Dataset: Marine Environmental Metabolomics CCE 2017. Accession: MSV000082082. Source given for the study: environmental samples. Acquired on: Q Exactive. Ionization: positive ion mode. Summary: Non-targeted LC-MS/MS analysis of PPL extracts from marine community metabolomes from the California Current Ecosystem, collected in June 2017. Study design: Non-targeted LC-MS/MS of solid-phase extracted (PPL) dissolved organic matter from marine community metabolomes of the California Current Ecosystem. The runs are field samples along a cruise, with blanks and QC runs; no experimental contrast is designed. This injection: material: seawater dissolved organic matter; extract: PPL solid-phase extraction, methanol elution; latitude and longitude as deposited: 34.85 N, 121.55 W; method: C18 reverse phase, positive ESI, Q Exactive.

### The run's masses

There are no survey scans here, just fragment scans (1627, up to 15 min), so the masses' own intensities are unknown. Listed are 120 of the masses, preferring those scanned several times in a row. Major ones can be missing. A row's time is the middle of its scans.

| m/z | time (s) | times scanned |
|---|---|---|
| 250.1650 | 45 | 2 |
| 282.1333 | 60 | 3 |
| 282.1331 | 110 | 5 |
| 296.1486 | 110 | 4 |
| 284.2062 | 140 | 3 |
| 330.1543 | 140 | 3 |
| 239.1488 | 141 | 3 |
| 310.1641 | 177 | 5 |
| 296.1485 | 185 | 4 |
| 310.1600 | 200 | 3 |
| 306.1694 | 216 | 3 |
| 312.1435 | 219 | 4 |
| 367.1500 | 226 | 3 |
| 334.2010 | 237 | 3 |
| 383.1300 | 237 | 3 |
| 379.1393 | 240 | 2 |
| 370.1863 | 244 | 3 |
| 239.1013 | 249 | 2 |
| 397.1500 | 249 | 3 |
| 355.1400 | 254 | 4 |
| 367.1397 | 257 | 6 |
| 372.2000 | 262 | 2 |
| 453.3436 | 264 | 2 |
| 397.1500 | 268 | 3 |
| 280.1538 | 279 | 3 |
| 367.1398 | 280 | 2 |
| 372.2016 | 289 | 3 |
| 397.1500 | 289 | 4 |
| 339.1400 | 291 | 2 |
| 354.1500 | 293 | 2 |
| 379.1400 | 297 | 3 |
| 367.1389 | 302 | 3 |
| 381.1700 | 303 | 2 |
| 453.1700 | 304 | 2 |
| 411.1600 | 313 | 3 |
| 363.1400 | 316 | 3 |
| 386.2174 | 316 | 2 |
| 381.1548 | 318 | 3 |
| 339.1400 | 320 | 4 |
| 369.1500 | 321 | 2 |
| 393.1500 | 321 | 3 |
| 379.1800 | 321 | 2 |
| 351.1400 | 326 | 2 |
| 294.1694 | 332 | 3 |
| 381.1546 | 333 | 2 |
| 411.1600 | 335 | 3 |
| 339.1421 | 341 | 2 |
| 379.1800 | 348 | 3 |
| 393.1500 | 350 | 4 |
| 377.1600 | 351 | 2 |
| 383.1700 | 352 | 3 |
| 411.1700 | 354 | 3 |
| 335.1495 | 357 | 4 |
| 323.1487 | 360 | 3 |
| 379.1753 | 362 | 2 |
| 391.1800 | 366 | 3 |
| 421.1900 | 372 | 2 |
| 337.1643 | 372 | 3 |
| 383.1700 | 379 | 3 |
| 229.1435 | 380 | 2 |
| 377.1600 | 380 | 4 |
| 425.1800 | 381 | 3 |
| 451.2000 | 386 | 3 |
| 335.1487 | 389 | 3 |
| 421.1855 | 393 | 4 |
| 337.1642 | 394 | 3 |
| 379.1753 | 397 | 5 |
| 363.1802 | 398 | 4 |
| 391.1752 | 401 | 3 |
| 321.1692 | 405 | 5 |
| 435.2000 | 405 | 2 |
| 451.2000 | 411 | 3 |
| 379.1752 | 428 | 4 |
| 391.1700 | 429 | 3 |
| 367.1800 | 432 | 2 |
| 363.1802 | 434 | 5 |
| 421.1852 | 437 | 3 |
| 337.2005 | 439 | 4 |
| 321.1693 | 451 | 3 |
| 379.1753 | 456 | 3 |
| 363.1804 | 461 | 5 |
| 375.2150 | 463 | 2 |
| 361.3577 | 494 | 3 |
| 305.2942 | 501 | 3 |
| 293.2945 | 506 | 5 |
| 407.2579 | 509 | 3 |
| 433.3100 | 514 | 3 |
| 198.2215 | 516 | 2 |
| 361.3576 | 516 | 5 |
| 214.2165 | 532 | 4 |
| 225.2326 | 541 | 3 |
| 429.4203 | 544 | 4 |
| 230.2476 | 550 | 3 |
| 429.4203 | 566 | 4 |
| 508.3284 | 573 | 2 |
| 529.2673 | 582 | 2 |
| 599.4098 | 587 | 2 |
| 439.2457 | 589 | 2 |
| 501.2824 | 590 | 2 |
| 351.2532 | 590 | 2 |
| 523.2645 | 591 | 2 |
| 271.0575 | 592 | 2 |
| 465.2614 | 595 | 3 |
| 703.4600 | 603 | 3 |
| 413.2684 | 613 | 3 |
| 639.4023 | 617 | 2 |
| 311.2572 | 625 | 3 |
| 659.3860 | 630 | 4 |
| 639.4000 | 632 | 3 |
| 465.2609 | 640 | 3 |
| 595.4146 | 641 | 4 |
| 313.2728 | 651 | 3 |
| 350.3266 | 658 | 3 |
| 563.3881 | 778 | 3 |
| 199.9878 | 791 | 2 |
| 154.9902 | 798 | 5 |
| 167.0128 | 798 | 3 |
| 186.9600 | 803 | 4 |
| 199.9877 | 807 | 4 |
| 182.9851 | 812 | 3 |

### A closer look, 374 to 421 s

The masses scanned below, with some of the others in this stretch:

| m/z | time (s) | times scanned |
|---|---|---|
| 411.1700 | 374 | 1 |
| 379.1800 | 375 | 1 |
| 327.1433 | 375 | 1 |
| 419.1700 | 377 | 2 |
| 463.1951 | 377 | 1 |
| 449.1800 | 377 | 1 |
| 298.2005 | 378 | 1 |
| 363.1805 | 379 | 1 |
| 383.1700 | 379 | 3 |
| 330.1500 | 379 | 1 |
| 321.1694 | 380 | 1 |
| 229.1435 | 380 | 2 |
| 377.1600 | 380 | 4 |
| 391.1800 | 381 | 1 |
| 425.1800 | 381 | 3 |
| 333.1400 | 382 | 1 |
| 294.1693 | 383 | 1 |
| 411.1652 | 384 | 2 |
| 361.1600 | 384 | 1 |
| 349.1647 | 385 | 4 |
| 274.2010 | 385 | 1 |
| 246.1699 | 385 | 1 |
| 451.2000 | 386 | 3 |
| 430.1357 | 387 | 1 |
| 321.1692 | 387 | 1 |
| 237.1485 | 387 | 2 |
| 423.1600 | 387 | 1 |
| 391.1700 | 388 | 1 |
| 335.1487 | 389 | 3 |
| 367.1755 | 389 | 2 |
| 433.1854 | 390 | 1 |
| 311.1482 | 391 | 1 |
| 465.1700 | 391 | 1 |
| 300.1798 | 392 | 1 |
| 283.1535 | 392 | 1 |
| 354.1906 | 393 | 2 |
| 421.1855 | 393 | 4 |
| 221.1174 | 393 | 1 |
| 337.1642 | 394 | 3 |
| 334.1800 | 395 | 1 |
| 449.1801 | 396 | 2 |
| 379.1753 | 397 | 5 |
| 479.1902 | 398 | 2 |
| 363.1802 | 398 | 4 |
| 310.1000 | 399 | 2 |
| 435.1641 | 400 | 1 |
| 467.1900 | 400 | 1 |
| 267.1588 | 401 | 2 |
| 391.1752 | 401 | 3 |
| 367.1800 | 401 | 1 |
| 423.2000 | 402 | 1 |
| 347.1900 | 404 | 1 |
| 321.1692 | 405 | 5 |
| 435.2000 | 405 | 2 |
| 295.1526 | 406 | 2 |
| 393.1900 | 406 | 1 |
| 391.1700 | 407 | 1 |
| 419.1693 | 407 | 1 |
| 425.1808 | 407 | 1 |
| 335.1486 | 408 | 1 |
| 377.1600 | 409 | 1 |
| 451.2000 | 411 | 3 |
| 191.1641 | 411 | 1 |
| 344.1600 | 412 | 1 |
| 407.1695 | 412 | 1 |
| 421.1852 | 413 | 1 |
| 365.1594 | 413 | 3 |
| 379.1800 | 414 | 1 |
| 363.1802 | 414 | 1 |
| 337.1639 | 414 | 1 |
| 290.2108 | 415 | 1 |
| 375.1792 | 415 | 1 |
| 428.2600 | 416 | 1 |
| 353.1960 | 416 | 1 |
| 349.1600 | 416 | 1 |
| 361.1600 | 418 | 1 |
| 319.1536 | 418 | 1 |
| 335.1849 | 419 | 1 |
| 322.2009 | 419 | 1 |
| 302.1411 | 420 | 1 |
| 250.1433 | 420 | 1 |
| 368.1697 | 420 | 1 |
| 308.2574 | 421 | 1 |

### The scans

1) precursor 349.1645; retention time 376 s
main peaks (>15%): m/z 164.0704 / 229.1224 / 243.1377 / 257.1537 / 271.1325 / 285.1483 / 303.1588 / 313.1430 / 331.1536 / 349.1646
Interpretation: Likely formula C19H24O6 ([M+H]+, ion C19H25O6+). Estimated probability 0.85.
Fragment ions: 349.1646 precursor; 331.1536 C19H23O5+ loss of H2O; 313.1430 C19H21O4+ loss of 2 H2O; 303.1588 C18H23O4+ loss of CH2O2; 285.1483 C18H21O3+ loss of CH2O2 + H2O; 271.1325 C17H19O3+ loss of C2H6O3; 257.1537 C17H21O2+ loss of C2H4O4; 243.1377 C16H19O2+; 229.1224 C15H17O2+

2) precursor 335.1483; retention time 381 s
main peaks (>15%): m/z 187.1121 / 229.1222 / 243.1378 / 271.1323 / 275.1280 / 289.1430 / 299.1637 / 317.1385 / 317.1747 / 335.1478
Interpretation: Likely formula C18H22O6 ([M+H]+, ion C18H23O6+). Estimated probability 0.72.
Fragment ions: 335.1478 precursor; 317.1385 C18H21O5+ loss of H2O; 289.1430 C17H21O4+ loss of CH2O2; 275.1280 C16H19O4+ loss of C2H4O2; 271.1323 C17H19O3+ loss of CH2O2 + H2O; 243.1378 C16H19O2+ loss of C2H4O4; 229.1222 C15H17O2+; 187.1121 C13H15O+

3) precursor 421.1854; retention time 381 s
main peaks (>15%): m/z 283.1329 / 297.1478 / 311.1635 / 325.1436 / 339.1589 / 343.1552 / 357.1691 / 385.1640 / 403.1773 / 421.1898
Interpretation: Likely formula C22H28O8 ([M+H]+, ion C22H29O8+). Estimated probability 0.84.
Fragment ions: 421.1898 precursor; 385.1640 C22H25O6+ loss of 2 H2O; 357.1691 C21H25O5+ loss of CH2O2 + H2O; 343.1552 C20H23O5+ loss of C2H6O3; 339.1589 C21H23O4+; 325.1436 C20H21O4+; 311.1635 C20H23O3+; 297.1478 C19H21O3+; 283.1329 C18H19O3+
Possible structures for C22H28O8 [M+H]+ (probability): COC1=C(OC)C(=O)C2(C)C(C1)CC1OC(=O)CC3C(CO)=C(OC)C(=O)C2C13C, p=0.26; CC(=O)OC1C(=O)OC2CC3C(C)=CC(=O)C(O)C3(C)C3C4OCC23C1C(C)C4O (in silico), p=0.04; something else, p=0.70

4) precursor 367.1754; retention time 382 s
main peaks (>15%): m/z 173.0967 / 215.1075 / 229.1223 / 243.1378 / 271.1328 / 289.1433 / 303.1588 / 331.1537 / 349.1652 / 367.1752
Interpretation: The ion is C19H27O7+. Estimated probability 1.00.
Fragment ions: 367.1752 precursor; 349.1652 C19H25O6+ loss of H2O; 331.1537 C19H23O5+ loss of 2 H2O; 303.1588 C18H23O4+ loss of CH2O2 + H2O; 289.1433 C17H21O4+ loss of C2H6O3; 271.1328 C17H19O3+; 243.1378 C16H19O2+; 229.1223 C15H17O2+; 215.1075 C14H15O2+; 173.0967 C12H13O+

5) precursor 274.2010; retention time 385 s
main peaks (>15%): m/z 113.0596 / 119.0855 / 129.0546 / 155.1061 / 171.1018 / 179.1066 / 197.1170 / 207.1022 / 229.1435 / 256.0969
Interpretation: Ion formula probably C14H28NO4+. A better scan would help confirm this. Estimated probability 0.74.
Fragment ions: 229.1435 C12H21O4+ loss of C2H7N; 197.1170 C11H17O3+; 179.1066 C11H15O2+; 171.1018 C9H15O3+; 155.1061 C9H15O2+; 129.0546 C6H9O3+; 119.0855 C9H11+; 113.0596 C6H9O2+

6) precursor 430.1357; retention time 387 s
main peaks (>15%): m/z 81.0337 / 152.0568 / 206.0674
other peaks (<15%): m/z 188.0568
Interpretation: By mass alone: 81.0337 C5H5O+.

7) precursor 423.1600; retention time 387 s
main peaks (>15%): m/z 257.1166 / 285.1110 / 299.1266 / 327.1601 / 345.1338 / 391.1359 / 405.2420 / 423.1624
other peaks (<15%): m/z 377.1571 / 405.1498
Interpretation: Likely calcium adduct ion: CaC16H33NO7S+. A better scan would help confirm this. Estimated probability 0.80.

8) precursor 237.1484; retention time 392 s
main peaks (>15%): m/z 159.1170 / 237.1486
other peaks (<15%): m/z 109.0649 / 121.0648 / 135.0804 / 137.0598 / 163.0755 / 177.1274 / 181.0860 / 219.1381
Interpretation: Likely formula C14H20O3 ([M+H]+, ion C14H21O3+). Estimated probability 0.90.
Fragment ions: 237.1486 precursor; 219.1381 C14H19O2+ loss of H2O; 181.0860 C10H13O3+ loss of C4H8; 177.1274 C12H17O+ loss of C2H4O2; 163.0755 C10H11O2+ loss of C4H10O; 159.1170 C12H15+ loss of C2H6O3; 137.0598 C8H9O2+; 135.0804 C9H11O+; 121.0648 C8H9O+; 109.0649 C7H9O+

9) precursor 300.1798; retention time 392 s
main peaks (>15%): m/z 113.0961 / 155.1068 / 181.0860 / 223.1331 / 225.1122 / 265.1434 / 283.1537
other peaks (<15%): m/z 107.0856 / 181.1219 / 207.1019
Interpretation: Likely formula C15H22O5 ([M+NH4]+, ion C15H26NO5+). Estimated probability 0.99.
Fragment ions: 283.1537 C15H23O5+ loss of NH3; 265.1434 C15H21O4+ loss of H2O + NH3; 225.1122 C12H17O4+ loss of C3H9NO; 223.1331 C13H19O3+ loss of C2H7NO2; 207.1019 C12H15O3+; 181.1219 C11H17O2+; 181.0860 C10H13O3+; 155.1068 C9H15O2+; 113.0961 C7H13O+; 107.0856 C8H11+

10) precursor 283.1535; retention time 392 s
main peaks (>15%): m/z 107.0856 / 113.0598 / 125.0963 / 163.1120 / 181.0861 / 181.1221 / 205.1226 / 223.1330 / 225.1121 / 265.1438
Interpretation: Elutes with scan 9, and the two masses fit one molecule, C15H22O5, as [M+NH4]+ there and [M+H]+ here. So this ion is probably C15H23O5+.
Fragment ions: 265.1438 C15H21O4+ loss of H2O; 225.1121 C12H17O4+ loss of C3H6O; 223.1330 C13H19O3+ loss of C2H4O2; 205.1226 C13H17O2+ loss of C2H6O3; 181.1221 C11H17O2+; 181.0861 C10H13O3+; 163.1120 C11H15O+; 125.0963 C8H13O+; 113.0598 C6H9O2+; 107.0856 C8H11+

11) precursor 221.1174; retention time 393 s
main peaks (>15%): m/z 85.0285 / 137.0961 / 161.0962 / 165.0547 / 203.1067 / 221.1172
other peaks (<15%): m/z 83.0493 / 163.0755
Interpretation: The ion is C13H17O3+. Estimated probability 1.00.
Fragment ions: 221.1172 precursor; 203.1067 C13H15O2+ loss of H2O; 165.0547 C9H9O3+ loss of C4H8; 163.0755 C10H11O2+ loss of C3H6O; 161.0962 C11H13O+ loss of C2H4O2; 137.0961 C9H13O+ loss of C4H4O2; 85.0285 C4H5O2+; 83.0493 C5H7O+

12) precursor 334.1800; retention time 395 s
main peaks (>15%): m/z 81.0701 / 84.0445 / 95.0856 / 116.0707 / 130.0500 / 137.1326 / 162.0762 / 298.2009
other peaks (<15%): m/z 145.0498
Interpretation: Formula candidates: C14H28N3O4S+, score 0.14. By mass alone: 162.0762 C6H12NO4+, 145.0498 C6H9O4+, 137.1326 C10H17+, 130.0500 C5H8NO3+, 116.0707 C5H10NO2+, 95.0856 C7H11+, 84.0445 C4H6NO+, 81.0701 C6H9+.

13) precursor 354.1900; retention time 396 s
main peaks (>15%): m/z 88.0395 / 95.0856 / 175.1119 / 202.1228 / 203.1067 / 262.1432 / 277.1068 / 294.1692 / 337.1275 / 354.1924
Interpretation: Likely formula C18H27NO6 ([M+H]+, ion C18H28NO6+). Estimated probability 0.81. Likely class: Carboxylic acids and derivatives.
Fragment ions: 354.1924 precursor; 294.1692 C16H24NO4+ loss of C2H4O2; 277.1068 C15H17O5+; 262.1432 C15H20NO3+ loss of C3H8O3; 203.1067 C13H15O2+; 202.1228 C13H16NO+; 175.1119 C12H15O+; 95.0856 C7H11+; 88.0395 C3H6NO2+
Possible structures for C18H27NO6 [M+H]+ (probability): COC(=O)CC1C(C(C)=CC=CC(C)C(=O)OC)CNC1C(=O)OC (in silico), p=0.20; something else, p=0.80

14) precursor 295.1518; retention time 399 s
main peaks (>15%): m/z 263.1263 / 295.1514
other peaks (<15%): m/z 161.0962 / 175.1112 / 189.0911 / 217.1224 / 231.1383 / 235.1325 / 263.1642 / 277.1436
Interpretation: Likely formula C14H24O5 ([M+Na]+, ion C14H24NaO5+). Estimated probability 0.77.
Fragment ions: 295.1514 precursor; 263.1263 C13H20NaO4+ loss of CH4O; 235.1325 C14H19O3+; 217.1224 C14H17O2+; 189.0911 C12H13O2+; 175.1112 C12H15O+; 161.0962 C11H13O+

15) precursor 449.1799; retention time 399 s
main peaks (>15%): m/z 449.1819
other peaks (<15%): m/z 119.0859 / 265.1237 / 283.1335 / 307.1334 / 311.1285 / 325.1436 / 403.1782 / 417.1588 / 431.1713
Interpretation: Ion formula probably C23H29O9+. Estimated probability 0.90.
Fragment ions: 449.1819 precursor; 431.1713 C23H27O8+ loss of H2O; 325.1436 C20H21O4+; 311.1285 C19H19O4+; 307.1334 C20H19O3+; 283.1335 C18H19O3+; 119.0859 C9H11+
Possible structures for C23H28O9 [M+H]+ (probability): COC(=O)C12OCC34C(CC5C(C)=CC(=O)CC5(C)C3CC1O)OC(=O)C(OC(C)=O)C24 (in silico), p=0.06; COC(=O)C12CC(O)C3C4(C)CC(=O)C=C(C)C4CC4OC(=O)C(OC(C)=O)C1C43CO2 (in silico), p=0.05; something else, p=0.89

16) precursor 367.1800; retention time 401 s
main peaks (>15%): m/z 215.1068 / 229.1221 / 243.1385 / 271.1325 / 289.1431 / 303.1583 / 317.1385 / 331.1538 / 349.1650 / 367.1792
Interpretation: Likely calcium adduct ion: CaC18H31O5+. Estimated probability 0.50.

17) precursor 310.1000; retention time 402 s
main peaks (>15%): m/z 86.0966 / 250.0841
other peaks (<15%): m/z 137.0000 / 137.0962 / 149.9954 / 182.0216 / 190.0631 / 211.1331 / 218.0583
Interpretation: By mass alone: 86.0966 C5H12N+.

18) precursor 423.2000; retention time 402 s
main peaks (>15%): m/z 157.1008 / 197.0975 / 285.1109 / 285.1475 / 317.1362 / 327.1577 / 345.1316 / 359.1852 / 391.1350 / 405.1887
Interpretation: Ion formula probably C22H31O8+. A better scan would help confirm this. Estimated probability 0.72.
Fragment ions: 359.1852 C21H27O5+ loss of CH2O2 + H2O; 157.1008 C12H13+

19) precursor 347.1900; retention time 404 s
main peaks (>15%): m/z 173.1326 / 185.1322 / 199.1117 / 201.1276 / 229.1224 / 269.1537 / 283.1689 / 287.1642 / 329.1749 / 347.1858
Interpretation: Likely calcium adduct ion: CaC16H34NO2Cl+. Estimated probability 0.61.

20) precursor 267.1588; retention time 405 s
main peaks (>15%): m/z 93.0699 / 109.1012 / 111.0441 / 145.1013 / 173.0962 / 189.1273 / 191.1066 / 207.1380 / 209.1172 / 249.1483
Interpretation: The ion is C15H23O4+. Estimated probability 1.00.
Fragment ions: 249.1483 C15H21O3+ loss of H2O; 209.1172 C12H17O3+ loss of C3H6O; 207.1380 C13H19O2+ loss of C2H4O2; 191.1066 C12H15O2+ loss of C3H8O2; 189.1273 C13H17O+ loss of C2H6O3; 173.0962 C12H13O+; 111.0441 C6H7O2+; 109.1012 C8H13+; 93.0699 C7H9+

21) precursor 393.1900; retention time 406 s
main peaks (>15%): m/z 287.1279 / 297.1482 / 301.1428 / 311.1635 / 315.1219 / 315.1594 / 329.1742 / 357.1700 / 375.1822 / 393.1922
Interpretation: Ion formula probably C21H29O7+. Estimated probability 0.89.
Fragment ions: 393.1922 precursor; 357.1700 C21H25O5+ loss of 2 H2O; 329.1742 C20H25O4+ loss of CH2O2 + H2O; 315.1594 C19H23O4+ loss of C2H6O3; 315.1219 C18H19O5+; 311.1635 C20H23O3+; 301.1428 C18H21O4+ loss of C3H8O3; 297.1482 C19H21O3+; 287.1279 C17H19O4+
Possible structures for C21H28O7 [M+H]+ (probability): COC1=C(C)C2CC(=O)OC3C(O)C4C(C)CC(O)C(=O)C4(C)C(C1=O)C23C, p=0.07; Nothospondin, COC1=C(C)C2CC(=O)OC3CC4C(C)C(O)C(O)C(=O)C4(C)C(C1=O)C32C, p=0.06; something else, p=0.87

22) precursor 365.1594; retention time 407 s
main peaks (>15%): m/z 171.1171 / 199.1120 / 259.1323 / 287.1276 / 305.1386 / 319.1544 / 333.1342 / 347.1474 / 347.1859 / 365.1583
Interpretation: Likely formula C19H24O7 ([M+H]+, ion C19H25O7+). Estimated probability 0.87.
Fragment ions: 365.1583 precursor; 333.1342 C18H21O6+ loss of CH4O; 319.1544 C18H23O5+ loss of CH2O2; 305.1386 C17H21O5+ loss of C2H4O2; 287.1276 C17H19O4+ loss of C2H6O3; 259.1323 C16H19O3+; 199.1120 C14H15O+; 171.1171 C13H15+

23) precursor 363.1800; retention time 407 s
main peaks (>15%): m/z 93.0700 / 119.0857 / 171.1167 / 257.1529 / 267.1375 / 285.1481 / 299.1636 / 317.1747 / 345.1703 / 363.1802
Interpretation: The ion is C20H27O6+. Estimated probability 0.99.
Fragment ions: 363.1802 precursor; 345.1703 C20H25O5+ loss of H2O; 317.1747 C19H25O4+ loss of CH2O2; 299.1636 C19H23O3+ loss of CH2O2 + H2O; 285.1481 C18H21O3+ loss of C2H6O3; 267.1375 C18H19O2+; 257.1529 C17H21O2+; 171.1167 C13H15+; 119.0857 C9H11+; 93.0700 C7H9+

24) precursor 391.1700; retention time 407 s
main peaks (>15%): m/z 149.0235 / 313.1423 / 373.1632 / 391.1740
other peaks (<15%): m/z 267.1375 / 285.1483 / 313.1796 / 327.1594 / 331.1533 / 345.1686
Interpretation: Not annotated.

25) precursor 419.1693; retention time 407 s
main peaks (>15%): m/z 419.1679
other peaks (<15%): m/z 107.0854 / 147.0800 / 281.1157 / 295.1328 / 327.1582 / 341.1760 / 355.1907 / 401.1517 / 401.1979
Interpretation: The ion is C22H27O8+. A better scan would help confirm this. Estimated probability 0.90.
Fragment ions: 419.1679 precursor; 341.1760 C21H25O4+ loss of CH2O4; 327.1582 C20H23O4+ loss of C2H4O4; 295.1328 C19H19O3+; 147.0800 C10H11O+; 107.0854 C8H11+

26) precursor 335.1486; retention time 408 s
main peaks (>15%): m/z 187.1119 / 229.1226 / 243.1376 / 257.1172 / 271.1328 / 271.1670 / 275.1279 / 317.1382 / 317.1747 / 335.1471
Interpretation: Likely formula C18H22O6 ([M+H]+, ion C18H23O6+). Estimated probability 0.73.
Fragment ions: 335.1471 precursor; 317.1382 C18H21O5+ loss of H2O; 275.1279 C16H19O4+ loss of C2H4O2; 271.1328 C17H19O3+ loss of CH2O2 + H2O; 257.1172 C16H17O3+ loss of C2H6O3; 243.1376 C16H19O2+ loss of C2H4O4; 229.1226 C15H17O2+; 187.1119 C13H15O+

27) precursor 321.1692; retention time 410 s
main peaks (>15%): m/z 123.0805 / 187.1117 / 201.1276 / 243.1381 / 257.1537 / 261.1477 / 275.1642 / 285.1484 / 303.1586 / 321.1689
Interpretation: Likely formula C18H24O5 ([M+H]+, ion C18H25O5+). Estimated probability 0.88.
Fragment ions: 321.1689 precursor; 303.1586 C18H23O4+ loss of H2O; 285.1484 C18H21O3+ loss of 2 H2O; 275.1642 C17H23O3+ loss of CH2O2; 261.1477 C16H21O3+ loss of C2H4O2; 257.1537 C17H21O2+ loss of CH2O2 + H2O; 243.1381 C16H19O2+ loss of C2H6O3; 201.1276 C14H17O+; 187.1117 C13H15O+; 123.0805 C8H11O+

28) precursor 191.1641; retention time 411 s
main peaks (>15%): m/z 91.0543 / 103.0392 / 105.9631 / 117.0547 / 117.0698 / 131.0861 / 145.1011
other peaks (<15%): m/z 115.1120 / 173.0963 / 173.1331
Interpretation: Ion formula probably C10H23O3+. Some main peaks are unassigned, so the spectrum may be mixed.

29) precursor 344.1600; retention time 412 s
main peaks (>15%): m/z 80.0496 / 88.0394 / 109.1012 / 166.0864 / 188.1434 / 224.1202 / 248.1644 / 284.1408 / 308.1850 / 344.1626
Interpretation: By mass alone: 109.1012 C8H13+, 88.0394 C3H6NO2+, 80.0496 C5H6N+.

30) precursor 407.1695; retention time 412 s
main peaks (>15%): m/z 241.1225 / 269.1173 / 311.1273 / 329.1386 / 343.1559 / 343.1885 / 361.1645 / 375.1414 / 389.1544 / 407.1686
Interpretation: Likely formula C21H26O8 ([M+H]+, ion C21H27O8+). Estimated probability 0.84.
Fragment ions: 407.1686 precursor; 361.1645 C20H25O6+ loss of CH2O2; 329.1386 C19H21O5+ loss of C2H6O3; 311.1273 C19H19O4+; 269.1173 C17H17O3+; 241.1225 C16H17O2+
Possible structures for C21H26O8 [M+H]+ (probability): Ailantinol A, COC(=O)C(C)C1CC(=O)OC2CC3C(C)=CC(=O)C(O)C3(C)C3C(=O)OCC213, p=0.06; COC(=O)CC1C(C)C(=O)OC2CC3C(C)=CC(=O)C(O)C3(C)C3C(=O)OCC213, p=0.04; something else, p=0.90

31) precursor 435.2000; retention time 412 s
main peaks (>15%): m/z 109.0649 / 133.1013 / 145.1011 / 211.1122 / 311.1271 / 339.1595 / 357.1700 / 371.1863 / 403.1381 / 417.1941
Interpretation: Ion formula probably C23H31O8+. A better scan would help confirm this. Estimated probability 0.87.
Fragment ions: 371.1863 C22H27O5+ loss of CH2O2 + H2O; 357.1700 C21H25O5+ loss of C2H6O3; 339.1595 C21H23O4+; 211.1122 C15H15O+; 133.1013 C10H13+; 109.0649 C7H9O+

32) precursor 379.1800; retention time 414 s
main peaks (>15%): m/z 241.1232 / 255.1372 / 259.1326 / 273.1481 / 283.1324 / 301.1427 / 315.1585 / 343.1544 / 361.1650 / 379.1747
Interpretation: Likely calcium adduct ion: CaC16H34NO4Cl+. Estimated probability 0.55.

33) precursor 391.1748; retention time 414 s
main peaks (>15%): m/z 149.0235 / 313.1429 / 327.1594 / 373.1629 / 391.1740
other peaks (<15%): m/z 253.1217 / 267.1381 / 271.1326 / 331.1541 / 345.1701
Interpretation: The ion is C21H27O7+. Estimated probability 1.00.
Fragment ions: 391.1740 precursor; 345.1701 C20H25O5+ loss of CH2O2; 331.1541 C19H23O5+ loss of C2H4O2; 327.1594 C20H23O4+ loss of CH2O2 + H2O; 313.1429 C19H21O4+ loss of C2H6O3; 271.1326 C17H19O3+; 267.1381 C18H19O2+; 253.1217 C17H17O2+; 149.0235 C8H5O3+

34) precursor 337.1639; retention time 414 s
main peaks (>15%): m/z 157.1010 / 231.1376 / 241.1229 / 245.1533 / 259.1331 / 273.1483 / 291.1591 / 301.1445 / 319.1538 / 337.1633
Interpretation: Likely formula C18H24O6 ([M+H]+, ion C18H25O6+). Estimated probability 0.93.
Fragment ions: 337.1633 precursor; 319.1538 C18H23O5+ loss of H2O; 301.1445 C18H21O4+ loss of 2 H2O; 291.1591 C17H23O4+ loss of CH2O2; 273.1483 C17H21O3+ loss of CH2O2 + H2O; 259.1331 C16H19O3+ loss of C2H6O3; 245.1533 C16H21O2+ loss of C2H4O4; 241.1229 C16H17O2+; 231.1376 C15H19O2+; 157.1010 C12H13+

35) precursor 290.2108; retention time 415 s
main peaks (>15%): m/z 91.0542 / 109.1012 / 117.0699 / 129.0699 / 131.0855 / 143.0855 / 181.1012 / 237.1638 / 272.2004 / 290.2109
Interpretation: The ion is C18H28NO2+. Estimated probability 0.99.
Fragment ions: 290.2109 precursor; 272.2004 C18H26NO+ loss of H2O; 237.1638 C18H21+ loss of 2 H2O + NH3; 143.0855 C11H11+; 131.0855 C10H11+; 129.0699 C10H9+; 117.0699 C9H9+; 109.1012 C8H13+; 91.0542 C7H7+

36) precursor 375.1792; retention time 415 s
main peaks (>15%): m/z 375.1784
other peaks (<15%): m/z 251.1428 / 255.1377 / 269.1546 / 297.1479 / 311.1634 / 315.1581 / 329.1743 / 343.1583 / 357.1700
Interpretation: Likely formula C19H28O6 ([M+Na]+, ion C19H28NaO6+). Another ion of the same compound would help confirm this. Estimated probability 0.81.
Fragment ions: 375.1784 precursor; 297.1479 C19H21O3+; 269.1546 C18H21O2+; 255.1377 C17H19O2+; 251.1428 C18H19O+

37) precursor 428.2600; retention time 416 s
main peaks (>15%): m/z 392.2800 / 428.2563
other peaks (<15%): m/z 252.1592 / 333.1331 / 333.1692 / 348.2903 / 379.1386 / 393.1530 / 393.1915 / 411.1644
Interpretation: Unknown.

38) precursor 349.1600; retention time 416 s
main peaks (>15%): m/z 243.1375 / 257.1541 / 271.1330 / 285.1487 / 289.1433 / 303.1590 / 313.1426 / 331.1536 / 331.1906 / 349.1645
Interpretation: Likely calcium adduct ion: CaC14H31NO4S+. Estimated probability 0.60.

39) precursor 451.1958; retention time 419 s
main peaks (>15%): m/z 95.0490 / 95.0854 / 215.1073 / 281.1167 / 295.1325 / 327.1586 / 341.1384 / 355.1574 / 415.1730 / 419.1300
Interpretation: Ion formula probably C23H31O9+. Estimated probability 0.84. Likely class: Prenol lipids.
Fragment ions: 341.1384 C20H21O5+; 327.1586 C20H23O4+; 215.1073 C14H15O2+; 95.0854 C7H11+; 95.0490 C6H7O+

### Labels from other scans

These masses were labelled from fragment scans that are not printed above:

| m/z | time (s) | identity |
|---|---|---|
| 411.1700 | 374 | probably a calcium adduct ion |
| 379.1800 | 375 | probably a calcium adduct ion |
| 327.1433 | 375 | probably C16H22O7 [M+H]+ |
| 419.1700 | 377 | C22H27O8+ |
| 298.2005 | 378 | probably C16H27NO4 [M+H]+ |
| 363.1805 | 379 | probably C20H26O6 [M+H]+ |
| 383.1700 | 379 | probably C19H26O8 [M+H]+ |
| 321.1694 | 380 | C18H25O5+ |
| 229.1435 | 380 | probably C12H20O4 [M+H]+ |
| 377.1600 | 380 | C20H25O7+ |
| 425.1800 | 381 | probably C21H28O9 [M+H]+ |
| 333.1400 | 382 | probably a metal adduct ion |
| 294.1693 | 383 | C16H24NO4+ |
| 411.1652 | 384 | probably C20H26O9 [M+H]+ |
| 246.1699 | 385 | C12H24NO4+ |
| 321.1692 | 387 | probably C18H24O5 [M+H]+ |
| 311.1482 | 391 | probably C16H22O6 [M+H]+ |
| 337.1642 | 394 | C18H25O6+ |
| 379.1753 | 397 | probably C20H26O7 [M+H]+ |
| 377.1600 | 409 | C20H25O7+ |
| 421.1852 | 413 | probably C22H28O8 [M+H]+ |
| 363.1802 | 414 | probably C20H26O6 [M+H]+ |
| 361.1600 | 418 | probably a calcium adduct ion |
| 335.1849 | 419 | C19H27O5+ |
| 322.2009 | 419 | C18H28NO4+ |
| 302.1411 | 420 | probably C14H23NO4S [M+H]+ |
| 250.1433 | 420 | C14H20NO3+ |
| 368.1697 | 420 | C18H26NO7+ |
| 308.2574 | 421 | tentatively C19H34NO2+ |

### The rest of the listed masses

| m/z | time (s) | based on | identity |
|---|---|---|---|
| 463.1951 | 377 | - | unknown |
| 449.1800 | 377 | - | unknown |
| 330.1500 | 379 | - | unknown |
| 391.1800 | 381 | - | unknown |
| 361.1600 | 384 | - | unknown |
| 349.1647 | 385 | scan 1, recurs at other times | probably C19H24O6 [M+H]+ (perhaps background, or a peak's tail) |
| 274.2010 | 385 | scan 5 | tentatively C14H28NO4+ |
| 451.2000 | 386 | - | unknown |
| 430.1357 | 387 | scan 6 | unknown |
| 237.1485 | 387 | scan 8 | probably C14H20O3 [M+H]+ |
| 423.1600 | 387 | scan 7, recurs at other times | probably a calcium adduct ion (perhaps background, or a peak's tail) |
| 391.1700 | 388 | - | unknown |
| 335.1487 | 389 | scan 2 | probably C18H22O6 [M+H]+ |
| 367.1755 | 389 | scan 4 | C19H27O7+ |
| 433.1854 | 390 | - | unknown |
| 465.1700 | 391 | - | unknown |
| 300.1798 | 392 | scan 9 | probably C15H22O5 [M+NH4]+ |
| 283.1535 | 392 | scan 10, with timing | probably [M+H]+ of the molecule that gives 300.1798 (C15H22O5) |
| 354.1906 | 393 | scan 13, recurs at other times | probably C18H27NO6 [M+H]+ (perhaps background, or a peak's tail) |
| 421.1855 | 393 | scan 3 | probably C22H28O8 [M+H]+ |
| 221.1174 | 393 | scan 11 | C13H17O3+ |
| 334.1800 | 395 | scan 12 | unknown |
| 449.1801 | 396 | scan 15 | tentatively C23H29O9+ |
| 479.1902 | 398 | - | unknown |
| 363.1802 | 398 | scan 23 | C20H27O6+ |
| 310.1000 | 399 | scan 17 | unknown |
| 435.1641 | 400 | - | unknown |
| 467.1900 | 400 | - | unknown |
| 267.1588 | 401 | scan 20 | C15H23O4+ |
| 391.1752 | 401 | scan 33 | C21H27O7+ |
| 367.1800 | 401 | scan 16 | probably a calcium adduct ion |
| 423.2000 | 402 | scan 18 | tentatively C22H31O8+ |
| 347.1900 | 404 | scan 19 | probably a calcium adduct ion |
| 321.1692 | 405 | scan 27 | probably C18H24O5 [M+H]+ |
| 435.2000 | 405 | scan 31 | tentatively C23H31O8+ |
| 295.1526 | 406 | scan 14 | probably C14H24O5 [M+Na]+ |
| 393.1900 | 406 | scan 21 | tentatively C21H29O7+ |
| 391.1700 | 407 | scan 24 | unknown |
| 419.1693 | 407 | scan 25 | probably C22H27O8+ |
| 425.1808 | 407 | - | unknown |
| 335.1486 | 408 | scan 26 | probably C18H22O6 [M+H]+ |
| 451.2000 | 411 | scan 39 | tentatively C23H31O9+ |
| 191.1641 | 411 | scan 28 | tentatively C10H23O3+ (the spectrum may be mixed) |
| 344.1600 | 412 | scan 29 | unknown |
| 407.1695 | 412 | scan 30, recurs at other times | probably C21H26O8 [M+H]+ (perhaps background, or a peak's tail) |
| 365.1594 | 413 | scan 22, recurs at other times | probably C19H24O7 [M+H]+ (perhaps background, or a peak's tail) |
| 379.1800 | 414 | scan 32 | probably a calcium adduct ion |
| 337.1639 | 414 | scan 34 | probably C18H24O6 [M+H]+ |
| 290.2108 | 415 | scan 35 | C18H28NO2+ |
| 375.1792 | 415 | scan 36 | probably C19H28O6 [M+Na]+ |
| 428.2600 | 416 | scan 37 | unknown |
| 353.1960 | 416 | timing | probably [M+H]+ of the molecule that gives 375.1792 (C19H28O6) |
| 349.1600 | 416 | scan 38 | probably a calcium adduct ion |
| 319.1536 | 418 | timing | probably [M+H-H2O]+ of the molecule that gives 337.1639 (C18H24O6) |

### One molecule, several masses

- At 392 s, 2 masses probably come from one molecule, C15H22O5: 300.1798 [M+NH4]+ and 283.1535 [M+H]+.
- At 414 s, 2 masses probably come from one molecule, C18H24O6: 337.1639 [M+H]+ and 319.1536 [M+H-H2O]+.
- At 415 s, 2 masses probably come from one molecule, C19H28O6: 375.1792 [M+Na]+ and 353.1960 [M+H]+.